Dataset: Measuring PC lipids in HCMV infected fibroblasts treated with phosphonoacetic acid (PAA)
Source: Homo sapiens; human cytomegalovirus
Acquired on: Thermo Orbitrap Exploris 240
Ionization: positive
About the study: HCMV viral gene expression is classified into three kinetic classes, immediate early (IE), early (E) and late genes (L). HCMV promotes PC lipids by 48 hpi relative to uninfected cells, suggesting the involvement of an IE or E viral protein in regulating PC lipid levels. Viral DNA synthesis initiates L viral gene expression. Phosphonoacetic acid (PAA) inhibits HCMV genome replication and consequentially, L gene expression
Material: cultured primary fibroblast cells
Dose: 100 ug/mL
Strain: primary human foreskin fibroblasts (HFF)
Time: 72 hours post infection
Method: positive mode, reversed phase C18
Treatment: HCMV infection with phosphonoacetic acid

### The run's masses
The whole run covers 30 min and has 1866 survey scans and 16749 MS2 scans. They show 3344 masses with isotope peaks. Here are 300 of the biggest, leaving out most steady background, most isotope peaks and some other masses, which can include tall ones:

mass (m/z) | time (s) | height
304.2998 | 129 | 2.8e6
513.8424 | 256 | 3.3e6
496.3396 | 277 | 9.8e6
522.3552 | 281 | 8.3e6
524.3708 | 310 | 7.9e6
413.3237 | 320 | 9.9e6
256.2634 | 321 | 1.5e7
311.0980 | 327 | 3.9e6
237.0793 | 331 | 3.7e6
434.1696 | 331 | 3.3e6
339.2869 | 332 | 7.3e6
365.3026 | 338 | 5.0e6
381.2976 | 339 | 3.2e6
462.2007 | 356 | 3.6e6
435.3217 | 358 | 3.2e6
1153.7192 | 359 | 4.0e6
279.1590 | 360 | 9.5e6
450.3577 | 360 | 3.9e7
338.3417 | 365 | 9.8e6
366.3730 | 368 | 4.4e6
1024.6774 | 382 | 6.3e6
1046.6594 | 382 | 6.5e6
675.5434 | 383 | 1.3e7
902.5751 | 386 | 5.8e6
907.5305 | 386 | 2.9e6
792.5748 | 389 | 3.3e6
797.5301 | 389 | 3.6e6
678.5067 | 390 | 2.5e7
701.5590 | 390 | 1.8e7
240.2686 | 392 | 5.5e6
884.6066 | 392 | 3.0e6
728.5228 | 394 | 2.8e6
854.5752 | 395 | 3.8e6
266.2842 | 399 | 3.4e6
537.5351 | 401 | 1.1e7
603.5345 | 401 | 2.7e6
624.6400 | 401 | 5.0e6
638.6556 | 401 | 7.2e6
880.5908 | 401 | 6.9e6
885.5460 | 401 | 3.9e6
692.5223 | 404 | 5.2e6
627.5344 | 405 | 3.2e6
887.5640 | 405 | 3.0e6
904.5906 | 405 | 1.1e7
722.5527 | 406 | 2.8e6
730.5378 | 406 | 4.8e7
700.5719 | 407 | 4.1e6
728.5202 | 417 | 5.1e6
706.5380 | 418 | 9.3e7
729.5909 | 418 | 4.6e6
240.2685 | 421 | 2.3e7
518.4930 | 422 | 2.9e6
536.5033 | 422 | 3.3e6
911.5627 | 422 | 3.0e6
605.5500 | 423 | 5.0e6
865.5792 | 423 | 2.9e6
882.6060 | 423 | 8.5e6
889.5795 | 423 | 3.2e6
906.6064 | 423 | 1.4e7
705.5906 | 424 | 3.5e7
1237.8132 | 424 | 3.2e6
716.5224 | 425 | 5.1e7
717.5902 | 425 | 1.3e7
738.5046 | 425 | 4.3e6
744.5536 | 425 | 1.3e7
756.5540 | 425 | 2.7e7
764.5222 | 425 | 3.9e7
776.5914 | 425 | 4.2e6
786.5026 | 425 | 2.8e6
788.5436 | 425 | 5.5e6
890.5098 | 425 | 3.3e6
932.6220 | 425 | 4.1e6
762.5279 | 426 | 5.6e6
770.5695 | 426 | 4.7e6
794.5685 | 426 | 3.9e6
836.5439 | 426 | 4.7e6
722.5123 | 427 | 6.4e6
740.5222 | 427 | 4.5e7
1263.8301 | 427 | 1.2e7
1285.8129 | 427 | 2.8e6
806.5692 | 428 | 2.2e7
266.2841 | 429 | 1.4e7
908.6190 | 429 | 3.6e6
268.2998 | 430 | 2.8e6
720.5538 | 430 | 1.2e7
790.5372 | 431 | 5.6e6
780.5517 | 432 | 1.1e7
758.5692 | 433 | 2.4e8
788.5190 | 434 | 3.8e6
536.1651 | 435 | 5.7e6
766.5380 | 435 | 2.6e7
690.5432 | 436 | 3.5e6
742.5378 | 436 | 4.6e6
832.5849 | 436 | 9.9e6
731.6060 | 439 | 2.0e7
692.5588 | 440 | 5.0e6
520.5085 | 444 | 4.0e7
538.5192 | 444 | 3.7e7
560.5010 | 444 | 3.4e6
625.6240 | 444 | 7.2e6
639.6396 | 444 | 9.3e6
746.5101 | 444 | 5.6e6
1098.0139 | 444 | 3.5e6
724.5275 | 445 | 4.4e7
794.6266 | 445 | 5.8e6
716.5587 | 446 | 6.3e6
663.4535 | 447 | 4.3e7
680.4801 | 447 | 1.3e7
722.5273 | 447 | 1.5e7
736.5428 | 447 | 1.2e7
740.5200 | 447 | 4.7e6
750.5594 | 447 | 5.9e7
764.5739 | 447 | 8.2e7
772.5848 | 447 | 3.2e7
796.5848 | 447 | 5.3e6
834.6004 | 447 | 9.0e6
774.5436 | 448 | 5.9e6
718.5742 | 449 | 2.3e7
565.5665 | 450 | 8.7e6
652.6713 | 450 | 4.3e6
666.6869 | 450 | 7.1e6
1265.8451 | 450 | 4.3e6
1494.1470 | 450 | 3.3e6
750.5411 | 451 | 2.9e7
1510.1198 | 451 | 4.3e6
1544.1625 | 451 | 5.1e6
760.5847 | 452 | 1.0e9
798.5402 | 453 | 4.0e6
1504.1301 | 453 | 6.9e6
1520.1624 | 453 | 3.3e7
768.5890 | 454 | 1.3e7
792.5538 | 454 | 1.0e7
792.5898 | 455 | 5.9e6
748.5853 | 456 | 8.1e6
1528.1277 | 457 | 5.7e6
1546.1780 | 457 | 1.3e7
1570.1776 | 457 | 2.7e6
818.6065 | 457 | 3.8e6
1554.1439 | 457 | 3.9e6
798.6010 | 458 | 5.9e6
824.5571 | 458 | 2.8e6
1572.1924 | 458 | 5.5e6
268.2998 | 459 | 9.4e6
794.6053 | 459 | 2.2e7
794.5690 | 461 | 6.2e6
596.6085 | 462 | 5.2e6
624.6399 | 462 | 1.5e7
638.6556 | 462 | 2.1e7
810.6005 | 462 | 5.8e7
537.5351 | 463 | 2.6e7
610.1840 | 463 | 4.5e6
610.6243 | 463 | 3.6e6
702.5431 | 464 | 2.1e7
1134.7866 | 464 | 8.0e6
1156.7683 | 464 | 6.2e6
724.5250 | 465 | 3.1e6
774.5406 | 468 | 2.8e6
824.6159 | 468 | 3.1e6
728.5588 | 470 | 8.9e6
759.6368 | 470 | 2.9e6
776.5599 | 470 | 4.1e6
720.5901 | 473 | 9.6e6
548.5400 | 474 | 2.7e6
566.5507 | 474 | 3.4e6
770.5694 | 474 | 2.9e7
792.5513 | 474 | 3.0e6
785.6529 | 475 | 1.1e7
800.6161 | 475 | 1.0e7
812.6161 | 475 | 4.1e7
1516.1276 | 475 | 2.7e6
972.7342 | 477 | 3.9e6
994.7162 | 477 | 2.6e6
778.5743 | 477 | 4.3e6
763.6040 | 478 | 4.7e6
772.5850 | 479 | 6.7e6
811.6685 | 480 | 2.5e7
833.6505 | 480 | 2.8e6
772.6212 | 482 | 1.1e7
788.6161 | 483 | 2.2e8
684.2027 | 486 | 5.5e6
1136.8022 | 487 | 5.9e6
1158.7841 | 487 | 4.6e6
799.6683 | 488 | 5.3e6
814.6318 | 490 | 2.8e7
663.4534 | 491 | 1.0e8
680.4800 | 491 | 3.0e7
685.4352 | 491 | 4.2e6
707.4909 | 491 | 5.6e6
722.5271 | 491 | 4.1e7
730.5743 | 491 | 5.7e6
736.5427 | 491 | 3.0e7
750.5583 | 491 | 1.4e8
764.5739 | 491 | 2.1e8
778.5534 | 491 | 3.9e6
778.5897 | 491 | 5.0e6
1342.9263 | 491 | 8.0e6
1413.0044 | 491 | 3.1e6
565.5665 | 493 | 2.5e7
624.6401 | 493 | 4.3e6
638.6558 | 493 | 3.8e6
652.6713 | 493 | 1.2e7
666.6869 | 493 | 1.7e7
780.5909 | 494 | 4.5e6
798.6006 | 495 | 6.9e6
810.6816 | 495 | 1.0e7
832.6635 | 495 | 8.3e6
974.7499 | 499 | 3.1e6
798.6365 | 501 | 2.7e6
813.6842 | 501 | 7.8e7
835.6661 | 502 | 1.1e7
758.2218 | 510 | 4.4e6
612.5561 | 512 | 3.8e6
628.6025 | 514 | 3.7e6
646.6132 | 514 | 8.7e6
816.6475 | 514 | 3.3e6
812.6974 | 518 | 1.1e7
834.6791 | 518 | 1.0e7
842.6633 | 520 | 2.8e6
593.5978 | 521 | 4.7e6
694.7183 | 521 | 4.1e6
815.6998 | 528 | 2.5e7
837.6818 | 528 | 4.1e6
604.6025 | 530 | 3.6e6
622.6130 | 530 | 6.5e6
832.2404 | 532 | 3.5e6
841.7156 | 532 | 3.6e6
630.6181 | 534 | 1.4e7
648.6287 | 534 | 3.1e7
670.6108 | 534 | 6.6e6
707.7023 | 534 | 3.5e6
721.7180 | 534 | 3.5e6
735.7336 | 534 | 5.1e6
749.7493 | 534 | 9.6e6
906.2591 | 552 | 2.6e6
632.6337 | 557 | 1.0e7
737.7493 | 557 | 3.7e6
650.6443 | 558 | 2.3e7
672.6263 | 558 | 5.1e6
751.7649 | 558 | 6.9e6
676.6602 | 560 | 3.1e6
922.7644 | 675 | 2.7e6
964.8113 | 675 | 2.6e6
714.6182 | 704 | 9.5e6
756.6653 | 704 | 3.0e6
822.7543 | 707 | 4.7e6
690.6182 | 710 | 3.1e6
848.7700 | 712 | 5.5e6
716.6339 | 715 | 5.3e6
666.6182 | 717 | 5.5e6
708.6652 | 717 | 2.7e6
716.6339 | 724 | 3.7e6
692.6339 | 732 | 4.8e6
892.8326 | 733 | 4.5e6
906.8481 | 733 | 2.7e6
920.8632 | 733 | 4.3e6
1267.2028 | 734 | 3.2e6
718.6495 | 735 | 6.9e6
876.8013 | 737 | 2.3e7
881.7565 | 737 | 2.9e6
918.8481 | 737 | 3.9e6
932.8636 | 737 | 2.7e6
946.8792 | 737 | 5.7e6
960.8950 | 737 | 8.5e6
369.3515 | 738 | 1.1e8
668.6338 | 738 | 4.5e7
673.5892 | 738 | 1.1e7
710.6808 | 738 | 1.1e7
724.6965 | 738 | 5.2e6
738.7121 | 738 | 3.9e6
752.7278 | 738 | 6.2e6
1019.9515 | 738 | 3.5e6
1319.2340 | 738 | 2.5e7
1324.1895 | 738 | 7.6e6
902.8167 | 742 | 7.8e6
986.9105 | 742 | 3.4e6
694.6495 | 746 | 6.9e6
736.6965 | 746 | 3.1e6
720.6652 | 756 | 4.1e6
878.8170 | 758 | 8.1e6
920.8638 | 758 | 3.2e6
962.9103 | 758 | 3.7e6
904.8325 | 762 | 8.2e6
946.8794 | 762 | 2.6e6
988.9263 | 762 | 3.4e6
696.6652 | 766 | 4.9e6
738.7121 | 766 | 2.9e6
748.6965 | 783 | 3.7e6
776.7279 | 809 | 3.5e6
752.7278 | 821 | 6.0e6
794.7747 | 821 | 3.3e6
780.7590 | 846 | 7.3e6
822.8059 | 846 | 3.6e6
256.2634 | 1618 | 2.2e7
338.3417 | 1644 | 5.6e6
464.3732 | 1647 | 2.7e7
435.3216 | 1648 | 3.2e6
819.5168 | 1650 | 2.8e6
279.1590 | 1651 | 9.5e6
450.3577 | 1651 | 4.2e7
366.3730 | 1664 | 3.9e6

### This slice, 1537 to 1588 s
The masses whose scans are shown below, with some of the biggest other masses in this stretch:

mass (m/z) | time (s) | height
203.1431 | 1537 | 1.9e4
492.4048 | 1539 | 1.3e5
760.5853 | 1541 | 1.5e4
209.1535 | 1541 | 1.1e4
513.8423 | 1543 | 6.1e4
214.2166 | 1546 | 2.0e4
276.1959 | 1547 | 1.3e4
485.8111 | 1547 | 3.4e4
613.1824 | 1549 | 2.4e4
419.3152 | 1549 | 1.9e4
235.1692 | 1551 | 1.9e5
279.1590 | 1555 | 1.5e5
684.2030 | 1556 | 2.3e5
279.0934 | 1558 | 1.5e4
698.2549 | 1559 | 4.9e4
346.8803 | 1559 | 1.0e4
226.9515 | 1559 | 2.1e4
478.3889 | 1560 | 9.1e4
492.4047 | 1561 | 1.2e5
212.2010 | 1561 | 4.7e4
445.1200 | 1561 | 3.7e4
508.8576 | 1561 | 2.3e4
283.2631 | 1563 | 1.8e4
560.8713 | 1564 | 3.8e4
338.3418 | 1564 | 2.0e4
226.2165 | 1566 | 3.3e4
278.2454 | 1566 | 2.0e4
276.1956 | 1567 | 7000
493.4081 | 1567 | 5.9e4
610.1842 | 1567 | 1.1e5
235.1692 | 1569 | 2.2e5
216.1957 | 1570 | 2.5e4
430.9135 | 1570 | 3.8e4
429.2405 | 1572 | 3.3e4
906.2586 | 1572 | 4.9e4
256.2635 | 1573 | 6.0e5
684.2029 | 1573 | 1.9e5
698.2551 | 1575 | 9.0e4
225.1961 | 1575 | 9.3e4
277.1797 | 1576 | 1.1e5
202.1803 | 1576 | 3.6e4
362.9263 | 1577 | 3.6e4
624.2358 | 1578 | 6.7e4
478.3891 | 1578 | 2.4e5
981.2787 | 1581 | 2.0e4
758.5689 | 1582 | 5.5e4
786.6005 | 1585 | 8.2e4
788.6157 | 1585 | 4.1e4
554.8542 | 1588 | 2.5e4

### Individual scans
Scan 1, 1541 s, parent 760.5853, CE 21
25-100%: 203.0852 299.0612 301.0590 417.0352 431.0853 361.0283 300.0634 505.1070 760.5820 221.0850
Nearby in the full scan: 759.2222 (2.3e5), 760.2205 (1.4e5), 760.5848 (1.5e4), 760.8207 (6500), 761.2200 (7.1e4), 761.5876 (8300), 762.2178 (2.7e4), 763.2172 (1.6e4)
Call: Unknown. The spectrum may be mixed.

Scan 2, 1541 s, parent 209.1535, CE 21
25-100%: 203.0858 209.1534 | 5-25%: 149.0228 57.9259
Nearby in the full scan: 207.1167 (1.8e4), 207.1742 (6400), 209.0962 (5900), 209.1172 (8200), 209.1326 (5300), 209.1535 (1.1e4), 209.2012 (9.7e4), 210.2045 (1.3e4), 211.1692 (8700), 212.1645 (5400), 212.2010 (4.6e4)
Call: Ion formula probably C13H21O2+. The spectrum may be mixed.

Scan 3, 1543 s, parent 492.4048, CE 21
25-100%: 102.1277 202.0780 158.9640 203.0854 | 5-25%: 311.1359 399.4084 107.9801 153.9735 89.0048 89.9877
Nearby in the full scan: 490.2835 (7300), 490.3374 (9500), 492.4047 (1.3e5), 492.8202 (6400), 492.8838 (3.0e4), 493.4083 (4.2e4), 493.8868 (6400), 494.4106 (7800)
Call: Ion formula probably C30H54NO4+. A better scan would help confirm this.

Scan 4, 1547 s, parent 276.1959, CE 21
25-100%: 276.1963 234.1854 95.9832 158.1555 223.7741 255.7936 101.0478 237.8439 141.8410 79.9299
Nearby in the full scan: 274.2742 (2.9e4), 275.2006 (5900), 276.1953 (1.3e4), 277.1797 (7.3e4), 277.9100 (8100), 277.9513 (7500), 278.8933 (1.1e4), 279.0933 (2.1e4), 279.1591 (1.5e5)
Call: Ion formula probably C17H26NO2+. Some main peaks are unassigned, so the spectrum may be mixed.

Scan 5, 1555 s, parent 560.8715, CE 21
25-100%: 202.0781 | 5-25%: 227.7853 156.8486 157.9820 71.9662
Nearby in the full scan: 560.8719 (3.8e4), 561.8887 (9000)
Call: Reads as inorganic or metal-containing ion.

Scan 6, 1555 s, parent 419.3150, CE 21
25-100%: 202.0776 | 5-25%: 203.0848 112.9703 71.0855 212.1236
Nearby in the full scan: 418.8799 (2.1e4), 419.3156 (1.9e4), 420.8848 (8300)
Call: Ion formula probably C26H43O4+. A better scan would help confirm this. The spectrum may be mixed.

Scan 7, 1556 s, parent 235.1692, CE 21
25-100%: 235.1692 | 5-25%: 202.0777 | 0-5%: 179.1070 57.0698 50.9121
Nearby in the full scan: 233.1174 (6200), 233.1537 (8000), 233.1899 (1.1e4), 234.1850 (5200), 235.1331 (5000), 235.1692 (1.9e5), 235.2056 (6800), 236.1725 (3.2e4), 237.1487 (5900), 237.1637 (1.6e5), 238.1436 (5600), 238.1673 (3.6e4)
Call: Ion formula probably C15H23O2+.

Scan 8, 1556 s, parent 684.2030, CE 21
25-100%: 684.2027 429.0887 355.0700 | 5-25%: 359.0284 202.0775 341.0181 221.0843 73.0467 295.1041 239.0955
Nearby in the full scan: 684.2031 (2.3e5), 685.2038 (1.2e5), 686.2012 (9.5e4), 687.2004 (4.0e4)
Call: Reads as siloxane background ion.

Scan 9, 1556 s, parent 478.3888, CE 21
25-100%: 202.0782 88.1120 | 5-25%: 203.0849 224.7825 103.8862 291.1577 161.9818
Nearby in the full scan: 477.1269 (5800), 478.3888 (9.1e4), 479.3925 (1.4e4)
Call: Ion formula probably C29H52NO4+.

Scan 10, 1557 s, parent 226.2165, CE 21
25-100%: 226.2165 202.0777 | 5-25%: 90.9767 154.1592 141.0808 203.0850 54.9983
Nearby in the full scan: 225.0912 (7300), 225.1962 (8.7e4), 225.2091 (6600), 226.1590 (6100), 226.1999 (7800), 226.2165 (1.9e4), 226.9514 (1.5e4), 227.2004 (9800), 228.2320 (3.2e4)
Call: Ion formula probably C14H28NO+. A better scan would help confirm this.

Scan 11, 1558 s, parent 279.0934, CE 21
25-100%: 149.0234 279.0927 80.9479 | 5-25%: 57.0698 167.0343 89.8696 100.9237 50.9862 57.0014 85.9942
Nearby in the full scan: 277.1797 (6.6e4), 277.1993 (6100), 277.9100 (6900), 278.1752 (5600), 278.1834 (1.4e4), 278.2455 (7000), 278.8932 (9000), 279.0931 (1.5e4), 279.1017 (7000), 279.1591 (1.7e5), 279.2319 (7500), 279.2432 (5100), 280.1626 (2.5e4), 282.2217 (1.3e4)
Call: Ion formula probably C18H16OP+. This spectrum alone may not be enough to confirm it. Some main peaks are unassigned, so the spectrum may be mixed. The spectrum may be mixed.

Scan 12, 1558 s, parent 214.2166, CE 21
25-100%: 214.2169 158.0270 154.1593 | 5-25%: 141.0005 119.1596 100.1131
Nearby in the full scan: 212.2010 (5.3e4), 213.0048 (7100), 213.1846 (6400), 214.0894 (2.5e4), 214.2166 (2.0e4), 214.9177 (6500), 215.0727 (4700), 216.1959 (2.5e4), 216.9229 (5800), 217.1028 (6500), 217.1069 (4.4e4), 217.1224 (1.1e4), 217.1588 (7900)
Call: Ion formula probably C13H28NO+. The spectrum may be mixed.

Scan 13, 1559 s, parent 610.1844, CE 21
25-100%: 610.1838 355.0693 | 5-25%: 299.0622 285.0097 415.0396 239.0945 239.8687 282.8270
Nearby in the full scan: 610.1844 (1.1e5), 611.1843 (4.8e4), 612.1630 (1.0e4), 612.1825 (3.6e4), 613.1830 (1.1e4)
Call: Reads as siloxane background ion.

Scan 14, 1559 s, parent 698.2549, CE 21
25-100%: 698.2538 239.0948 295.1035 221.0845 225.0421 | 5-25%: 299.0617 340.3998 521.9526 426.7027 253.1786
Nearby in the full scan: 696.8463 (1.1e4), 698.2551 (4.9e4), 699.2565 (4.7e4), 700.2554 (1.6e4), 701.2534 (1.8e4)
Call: Reads as siloxane background ion. A better scan would help confirm this.

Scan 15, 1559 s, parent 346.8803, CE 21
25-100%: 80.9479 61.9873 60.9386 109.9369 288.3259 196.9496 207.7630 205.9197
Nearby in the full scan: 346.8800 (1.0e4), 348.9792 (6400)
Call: Reads as inorganic or metal-containing ion.

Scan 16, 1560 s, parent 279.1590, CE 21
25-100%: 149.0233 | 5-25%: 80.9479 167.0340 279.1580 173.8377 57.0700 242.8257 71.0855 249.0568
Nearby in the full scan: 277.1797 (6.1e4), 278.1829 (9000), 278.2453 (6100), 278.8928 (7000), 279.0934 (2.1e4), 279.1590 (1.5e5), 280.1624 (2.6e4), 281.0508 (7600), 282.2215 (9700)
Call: [M+H]+ of C16H22O4; best candidate, uncertain: MEHP, CCCCC(CC)COC(=O)c1ccccc1C(=O)O. Class: Benzene and substituted derivatives.
Candidates for C16H22O4 [M+H]+, with the chance of each: MEHP, CCCCC(CC)COC(=O)c1ccccc1C(=O)O, p=0.65; Octyl hydrogen phthalate, CCCCCCCCOC(=O)c1ccccc1C(=O)O, p=0.04; none of these, p=0.31
Fragment ions: 279.1580 C16H23O4+ precursor; 167.0340 C8H7O4+; 149.0233 C8H5O3+; 71.0855 C5H11+; 57.0700 C4H9+

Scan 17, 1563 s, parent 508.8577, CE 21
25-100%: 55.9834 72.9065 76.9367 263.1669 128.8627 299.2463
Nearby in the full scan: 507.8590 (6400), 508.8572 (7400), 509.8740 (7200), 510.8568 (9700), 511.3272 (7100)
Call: Reads as inorganic or metal-containing ion.

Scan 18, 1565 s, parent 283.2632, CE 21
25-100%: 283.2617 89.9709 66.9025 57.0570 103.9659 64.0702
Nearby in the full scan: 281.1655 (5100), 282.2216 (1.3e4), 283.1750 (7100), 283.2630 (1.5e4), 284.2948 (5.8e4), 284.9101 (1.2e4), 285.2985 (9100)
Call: Ion formula probably C18H35O2+. Some main peaks are unassigned, so the spectrum may be mixed.

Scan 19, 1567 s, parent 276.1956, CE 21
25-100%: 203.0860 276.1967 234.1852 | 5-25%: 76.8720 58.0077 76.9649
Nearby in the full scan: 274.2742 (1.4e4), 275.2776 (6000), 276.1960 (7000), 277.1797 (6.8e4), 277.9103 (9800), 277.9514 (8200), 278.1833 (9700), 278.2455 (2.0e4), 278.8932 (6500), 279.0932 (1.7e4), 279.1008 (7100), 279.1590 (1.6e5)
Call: Ion formula C17H26NO2+; adduct and structure open. A better scan would help confirm this. Some main peaks are unassigned, so the spectrum may be mixed.

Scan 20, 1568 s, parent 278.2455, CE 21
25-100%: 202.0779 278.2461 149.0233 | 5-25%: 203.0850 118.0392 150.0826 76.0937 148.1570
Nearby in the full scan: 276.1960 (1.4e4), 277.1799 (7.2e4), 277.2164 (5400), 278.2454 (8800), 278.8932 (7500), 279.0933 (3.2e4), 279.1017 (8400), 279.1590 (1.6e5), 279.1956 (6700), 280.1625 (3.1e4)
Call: Ion formula probably C16H33NNaO+. Another ion of the same compound would help confirm this. Some main peaks are unassigned, so the spectrum may be mixed.

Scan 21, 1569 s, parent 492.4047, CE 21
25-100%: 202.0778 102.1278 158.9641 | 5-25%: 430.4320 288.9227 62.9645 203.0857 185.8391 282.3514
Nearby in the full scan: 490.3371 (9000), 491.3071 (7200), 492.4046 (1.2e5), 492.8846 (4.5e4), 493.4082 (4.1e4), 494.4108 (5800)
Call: Ion formula probably C30H54NO4+. A better scan would help confirm this.

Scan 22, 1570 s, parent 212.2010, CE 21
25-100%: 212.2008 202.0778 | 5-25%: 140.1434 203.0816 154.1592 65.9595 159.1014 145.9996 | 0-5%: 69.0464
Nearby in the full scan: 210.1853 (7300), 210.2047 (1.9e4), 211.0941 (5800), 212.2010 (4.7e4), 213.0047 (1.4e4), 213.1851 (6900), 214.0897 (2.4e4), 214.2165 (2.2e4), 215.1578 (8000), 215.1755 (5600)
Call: Ion formula probably C13H26NO+.

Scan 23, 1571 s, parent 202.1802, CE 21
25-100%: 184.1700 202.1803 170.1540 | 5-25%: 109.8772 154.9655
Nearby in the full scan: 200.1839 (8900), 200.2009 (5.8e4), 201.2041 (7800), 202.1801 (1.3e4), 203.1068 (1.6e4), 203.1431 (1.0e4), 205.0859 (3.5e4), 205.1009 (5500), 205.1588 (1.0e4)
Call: Ion C11H24NO2+, likely [M+H]+ of C11H23NO2; structure open.
Candidates for C11H23NO2 [M+H]+, with the chance of each: 11-aminoundecanoicacid, NCCCCCCCCCCC(=O)O, p=0.30; 3-hydroxyundecanamide, CCCCCCCCC(O)CC(N)=O, p=0.03; none of these, p=0.67
Fragment ions: 202.1803 C11H24NO2+ precursor; 184.1700 C11H22NO+; 170.1540 C10H20NO+

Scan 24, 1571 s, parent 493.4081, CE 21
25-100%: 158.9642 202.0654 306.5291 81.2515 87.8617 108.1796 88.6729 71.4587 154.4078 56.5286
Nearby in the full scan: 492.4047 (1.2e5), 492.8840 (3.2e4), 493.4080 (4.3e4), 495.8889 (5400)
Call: Ion formula probably C30H54NO4+. The selected precursor is its M+1 isotope peak.

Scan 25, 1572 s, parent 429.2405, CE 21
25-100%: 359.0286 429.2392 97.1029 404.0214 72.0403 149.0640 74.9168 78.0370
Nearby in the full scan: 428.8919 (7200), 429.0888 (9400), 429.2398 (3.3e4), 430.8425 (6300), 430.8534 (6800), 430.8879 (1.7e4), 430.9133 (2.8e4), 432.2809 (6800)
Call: Reads as siloxane background ion. A better scan would help confirm this.

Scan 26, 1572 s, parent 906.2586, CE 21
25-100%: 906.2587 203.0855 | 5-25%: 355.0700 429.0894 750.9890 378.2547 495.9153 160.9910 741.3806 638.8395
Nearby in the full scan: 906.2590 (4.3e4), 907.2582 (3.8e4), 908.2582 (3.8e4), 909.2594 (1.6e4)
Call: Reads as siloxane background ion. A better scan would help confirm this.

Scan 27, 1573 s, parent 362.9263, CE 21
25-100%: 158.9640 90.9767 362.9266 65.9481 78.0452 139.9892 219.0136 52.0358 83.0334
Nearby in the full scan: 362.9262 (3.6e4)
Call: Reads as salt cluster ion. A better scan would help confirm this.

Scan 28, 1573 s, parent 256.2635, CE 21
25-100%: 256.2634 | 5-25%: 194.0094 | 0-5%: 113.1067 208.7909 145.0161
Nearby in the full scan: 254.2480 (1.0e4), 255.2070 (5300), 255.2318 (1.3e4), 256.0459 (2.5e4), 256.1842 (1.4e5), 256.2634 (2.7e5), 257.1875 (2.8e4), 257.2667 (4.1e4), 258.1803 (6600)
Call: Ion formula probably C16H34NO+.

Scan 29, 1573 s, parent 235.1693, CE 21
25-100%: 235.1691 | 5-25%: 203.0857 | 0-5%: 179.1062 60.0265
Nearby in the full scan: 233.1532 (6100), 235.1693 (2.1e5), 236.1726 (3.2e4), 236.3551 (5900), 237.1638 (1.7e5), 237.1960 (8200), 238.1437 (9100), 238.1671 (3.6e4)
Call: Ion formula probably C15H23O2+.

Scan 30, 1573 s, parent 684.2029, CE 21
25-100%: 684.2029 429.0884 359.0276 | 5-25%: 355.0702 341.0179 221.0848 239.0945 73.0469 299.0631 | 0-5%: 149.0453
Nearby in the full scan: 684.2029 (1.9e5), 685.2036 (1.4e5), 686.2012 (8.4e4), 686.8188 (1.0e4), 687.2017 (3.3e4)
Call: Reads as siloxane background ion.

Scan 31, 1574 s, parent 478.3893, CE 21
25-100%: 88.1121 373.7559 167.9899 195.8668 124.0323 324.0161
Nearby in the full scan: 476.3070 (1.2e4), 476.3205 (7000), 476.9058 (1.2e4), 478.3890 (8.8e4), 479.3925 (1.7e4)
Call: Ion formula probably C29H52NO4+. A better scan would help confirm this. Some main peaks are unassigned, so the spectrum may be mixed.

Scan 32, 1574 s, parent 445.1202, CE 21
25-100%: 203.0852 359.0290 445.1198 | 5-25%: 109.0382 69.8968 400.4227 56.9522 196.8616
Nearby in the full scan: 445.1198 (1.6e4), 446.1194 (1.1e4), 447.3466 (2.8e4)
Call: Reads as siloxane background ion. A better scan would help confirm this.

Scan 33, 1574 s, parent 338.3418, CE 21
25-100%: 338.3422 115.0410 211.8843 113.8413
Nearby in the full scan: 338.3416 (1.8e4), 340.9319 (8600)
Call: Ion formula probably C22H44NO+. A better scan would help confirm this.

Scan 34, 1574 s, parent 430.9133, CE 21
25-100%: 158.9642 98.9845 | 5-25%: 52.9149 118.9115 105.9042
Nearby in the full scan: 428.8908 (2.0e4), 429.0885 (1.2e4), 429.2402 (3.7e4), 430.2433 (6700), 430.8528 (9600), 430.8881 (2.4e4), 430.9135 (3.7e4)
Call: Reads as salt cluster ion. The spectrum may be mixed.

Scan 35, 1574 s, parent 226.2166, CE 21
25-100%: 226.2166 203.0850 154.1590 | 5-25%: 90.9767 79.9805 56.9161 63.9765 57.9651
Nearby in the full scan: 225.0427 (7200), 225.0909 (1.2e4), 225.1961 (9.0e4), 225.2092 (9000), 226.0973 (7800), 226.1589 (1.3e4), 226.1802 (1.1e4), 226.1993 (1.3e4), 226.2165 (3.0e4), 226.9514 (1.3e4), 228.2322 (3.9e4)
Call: Ion formula probably C14H28NO+. A better scan would help confirm this. The spectrum may be mixed.

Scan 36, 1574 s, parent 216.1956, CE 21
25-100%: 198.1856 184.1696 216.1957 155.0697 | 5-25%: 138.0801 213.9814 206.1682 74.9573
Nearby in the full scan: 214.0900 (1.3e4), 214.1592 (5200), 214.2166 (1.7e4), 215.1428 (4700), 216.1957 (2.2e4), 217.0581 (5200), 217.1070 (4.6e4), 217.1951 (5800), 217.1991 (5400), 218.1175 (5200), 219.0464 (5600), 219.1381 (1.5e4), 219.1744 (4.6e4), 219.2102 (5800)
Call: Ion C12H26NO2+, likely [M+H]+ of C12H25NO2; structure open. A better scan would help confirm this.
Fragment ions: 216.1957 C12H26NO2+ precursor; 198.1856 C12H24NO+; 184.1696 C11H22NO+

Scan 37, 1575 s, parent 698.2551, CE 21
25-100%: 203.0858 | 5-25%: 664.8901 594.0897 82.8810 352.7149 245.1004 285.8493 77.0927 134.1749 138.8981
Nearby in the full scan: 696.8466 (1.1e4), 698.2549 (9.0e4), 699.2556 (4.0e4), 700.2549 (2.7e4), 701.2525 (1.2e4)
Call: Reads as siloxane background ion. A better scan would help confirm this.

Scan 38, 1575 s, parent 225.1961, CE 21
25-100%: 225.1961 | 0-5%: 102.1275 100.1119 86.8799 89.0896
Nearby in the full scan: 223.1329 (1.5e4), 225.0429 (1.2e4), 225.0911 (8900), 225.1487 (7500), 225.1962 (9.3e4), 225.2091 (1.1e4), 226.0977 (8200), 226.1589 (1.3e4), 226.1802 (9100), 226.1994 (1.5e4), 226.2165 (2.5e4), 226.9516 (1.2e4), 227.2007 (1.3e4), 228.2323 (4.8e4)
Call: Ion C13H25N2O+, likely [M+H]+ of C13H24N2O; structure open.
Candidates for C13H24N2O [M+H]+, with the chance of each: Dicyclohexylurea, O=C(NC1CCCCC1)NC1CCCCC1, p=0.36; none of these, p=0.64
Fragment ions: 225.1961 C13H25N2O+ precursor; 102.1275 C6H16N+; 100.1119 C6H14N+

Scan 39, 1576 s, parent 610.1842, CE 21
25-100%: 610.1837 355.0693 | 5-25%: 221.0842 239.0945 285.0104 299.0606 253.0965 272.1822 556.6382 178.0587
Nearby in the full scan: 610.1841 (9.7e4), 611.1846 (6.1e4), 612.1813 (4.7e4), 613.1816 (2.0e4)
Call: Reads as siloxane background ion. A better scan would help confirm this.

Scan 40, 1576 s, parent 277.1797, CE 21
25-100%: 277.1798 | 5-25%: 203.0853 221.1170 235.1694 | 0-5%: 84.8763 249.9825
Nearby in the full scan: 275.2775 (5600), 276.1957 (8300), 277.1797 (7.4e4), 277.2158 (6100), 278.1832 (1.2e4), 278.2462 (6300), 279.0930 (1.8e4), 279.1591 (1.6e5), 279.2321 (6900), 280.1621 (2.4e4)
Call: Ion formula probably C17H25O3+.

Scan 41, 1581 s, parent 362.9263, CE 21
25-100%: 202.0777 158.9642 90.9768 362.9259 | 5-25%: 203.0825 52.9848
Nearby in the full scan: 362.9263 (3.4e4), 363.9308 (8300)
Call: Reads as salt cluster ion.

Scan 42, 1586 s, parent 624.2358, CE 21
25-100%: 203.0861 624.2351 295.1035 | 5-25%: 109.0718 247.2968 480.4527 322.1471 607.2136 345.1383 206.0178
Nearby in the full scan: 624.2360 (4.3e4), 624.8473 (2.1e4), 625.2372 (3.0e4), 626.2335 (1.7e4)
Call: No annotation.

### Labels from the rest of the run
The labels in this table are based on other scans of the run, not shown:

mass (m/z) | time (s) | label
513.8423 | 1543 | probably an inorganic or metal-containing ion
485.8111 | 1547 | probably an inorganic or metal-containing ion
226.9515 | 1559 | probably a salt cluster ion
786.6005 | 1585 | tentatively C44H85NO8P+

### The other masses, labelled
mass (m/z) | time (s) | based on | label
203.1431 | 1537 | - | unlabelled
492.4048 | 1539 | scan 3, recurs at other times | tentatively C30H54NO4+ (perhaps background, or a peak's tail)
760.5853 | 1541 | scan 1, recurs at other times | unlabelled (perhaps background, or a peak's tail)
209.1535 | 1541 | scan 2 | tentatively C13H21O2+ (the spectrum may be mixed)
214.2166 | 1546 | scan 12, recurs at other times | tentatively C13H28NO+ (the spectrum may be mixed) (perhaps background, or a peak's tail)
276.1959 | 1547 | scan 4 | tentatively C17H26NO2+ (the spectrum may be mixed)
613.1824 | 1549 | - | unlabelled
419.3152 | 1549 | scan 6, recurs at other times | tentatively C26H43O4+ (the spectrum may be mixed) (perhaps background, or a peak's tail)
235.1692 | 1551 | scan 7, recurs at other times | tentatively C15H23O2+ (perhaps background, or a peak's tail)
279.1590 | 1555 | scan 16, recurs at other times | tentatively MEHP, C16H22O4 [M+H]+, usually a lab contaminant (perhaps background, or a peak's tail)
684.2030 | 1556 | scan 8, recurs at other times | probably a siloxane background ion (perhaps background, or a peak's tail)
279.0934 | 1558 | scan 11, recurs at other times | tentatively C18H16OP+ (the spectrum may be mixed) (perhaps background, or a peak's tail)
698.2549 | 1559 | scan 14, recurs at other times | probably a siloxane background ion (perhaps background, or a peak's tail)
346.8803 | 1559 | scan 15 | probably an inorganic or metal-containing ion
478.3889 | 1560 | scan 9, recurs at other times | tentatively C29H52NO4+ (perhaps background, or a peak's tail)
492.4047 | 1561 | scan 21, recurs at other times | tentatively C30H54NO4+ (perhaps background, or a peak's tail)
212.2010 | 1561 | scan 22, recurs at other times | tentatively C13H26NO+ (perhaps background, or a peak's tail)
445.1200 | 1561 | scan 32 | probably a siloxane background ion
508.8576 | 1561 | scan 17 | probably an inorganic or metal-containing ion
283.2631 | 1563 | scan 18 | tentatively C18H35O2+ (the spectrum may be mixed)
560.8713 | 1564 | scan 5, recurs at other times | probably an inorganic or metal-containing ion (perhaps background, or a peak's tail)
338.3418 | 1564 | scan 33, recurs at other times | tentatively C22H44NO+ (perhaps background, or a peak's tail)
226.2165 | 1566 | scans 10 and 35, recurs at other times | tentatively C14H28NO+ (perhaps background, or a peak's tail)
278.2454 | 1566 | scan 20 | tentatively C16H33NNaO+ (the spectrum may be mixed)
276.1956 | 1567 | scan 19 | probably C17H26NO2+ (the spectrum may be mixed)
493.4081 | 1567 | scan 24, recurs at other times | perhaps an isotope peak of C30H54NO4+ (perhaps background, or a peak's tail)
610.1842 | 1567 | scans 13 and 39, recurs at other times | probably a siloxane background ion (perhaps background, or a peak's tail)
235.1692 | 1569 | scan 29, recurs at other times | tentatively C15H23O2+ (perhaps background, or a peak's tail)
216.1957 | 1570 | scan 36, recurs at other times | probably C12H25NO2 [M+H]+ (perhaps background, or a peak's tail)
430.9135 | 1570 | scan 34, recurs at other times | probably a salt cluster ion (perhaps background, or a peak's tail)
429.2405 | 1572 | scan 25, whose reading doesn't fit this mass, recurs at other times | unlabelled (perhaps background, or a peak's tail)
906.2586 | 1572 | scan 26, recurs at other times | probably a siloxane background ion (perhaps background, or a peak's tail)
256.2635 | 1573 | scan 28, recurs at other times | tentatively C16H34NO+ (perhaps background, or a peak's tail)
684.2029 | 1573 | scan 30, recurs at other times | probably a siloxane background ion (perhaps background, or a peak's tail)
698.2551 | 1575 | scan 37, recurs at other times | probably a siloxane background ion (perhaps background, or a peak's tail)
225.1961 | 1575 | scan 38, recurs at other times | probably C13H24N2O [M+H]+ (perhaps background, or a peak's tail)
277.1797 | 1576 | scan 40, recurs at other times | tentatively C17H25O3+ (perhaps background, or a peak's tail)
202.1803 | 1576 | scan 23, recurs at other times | probably C11H23NO2 [M+H]+ (perhaps background, or a peak's tail)
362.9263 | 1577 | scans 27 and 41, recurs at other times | probably a salt cluster ion (perhaps background, or a peak's tail)
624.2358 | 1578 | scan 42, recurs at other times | unlabelled (perhaps background, or a peak's tail)
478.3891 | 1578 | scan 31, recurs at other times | tentatively C29H52NO4+ (the spectrum may be mixed) (perhaps background, or a peak's tail)
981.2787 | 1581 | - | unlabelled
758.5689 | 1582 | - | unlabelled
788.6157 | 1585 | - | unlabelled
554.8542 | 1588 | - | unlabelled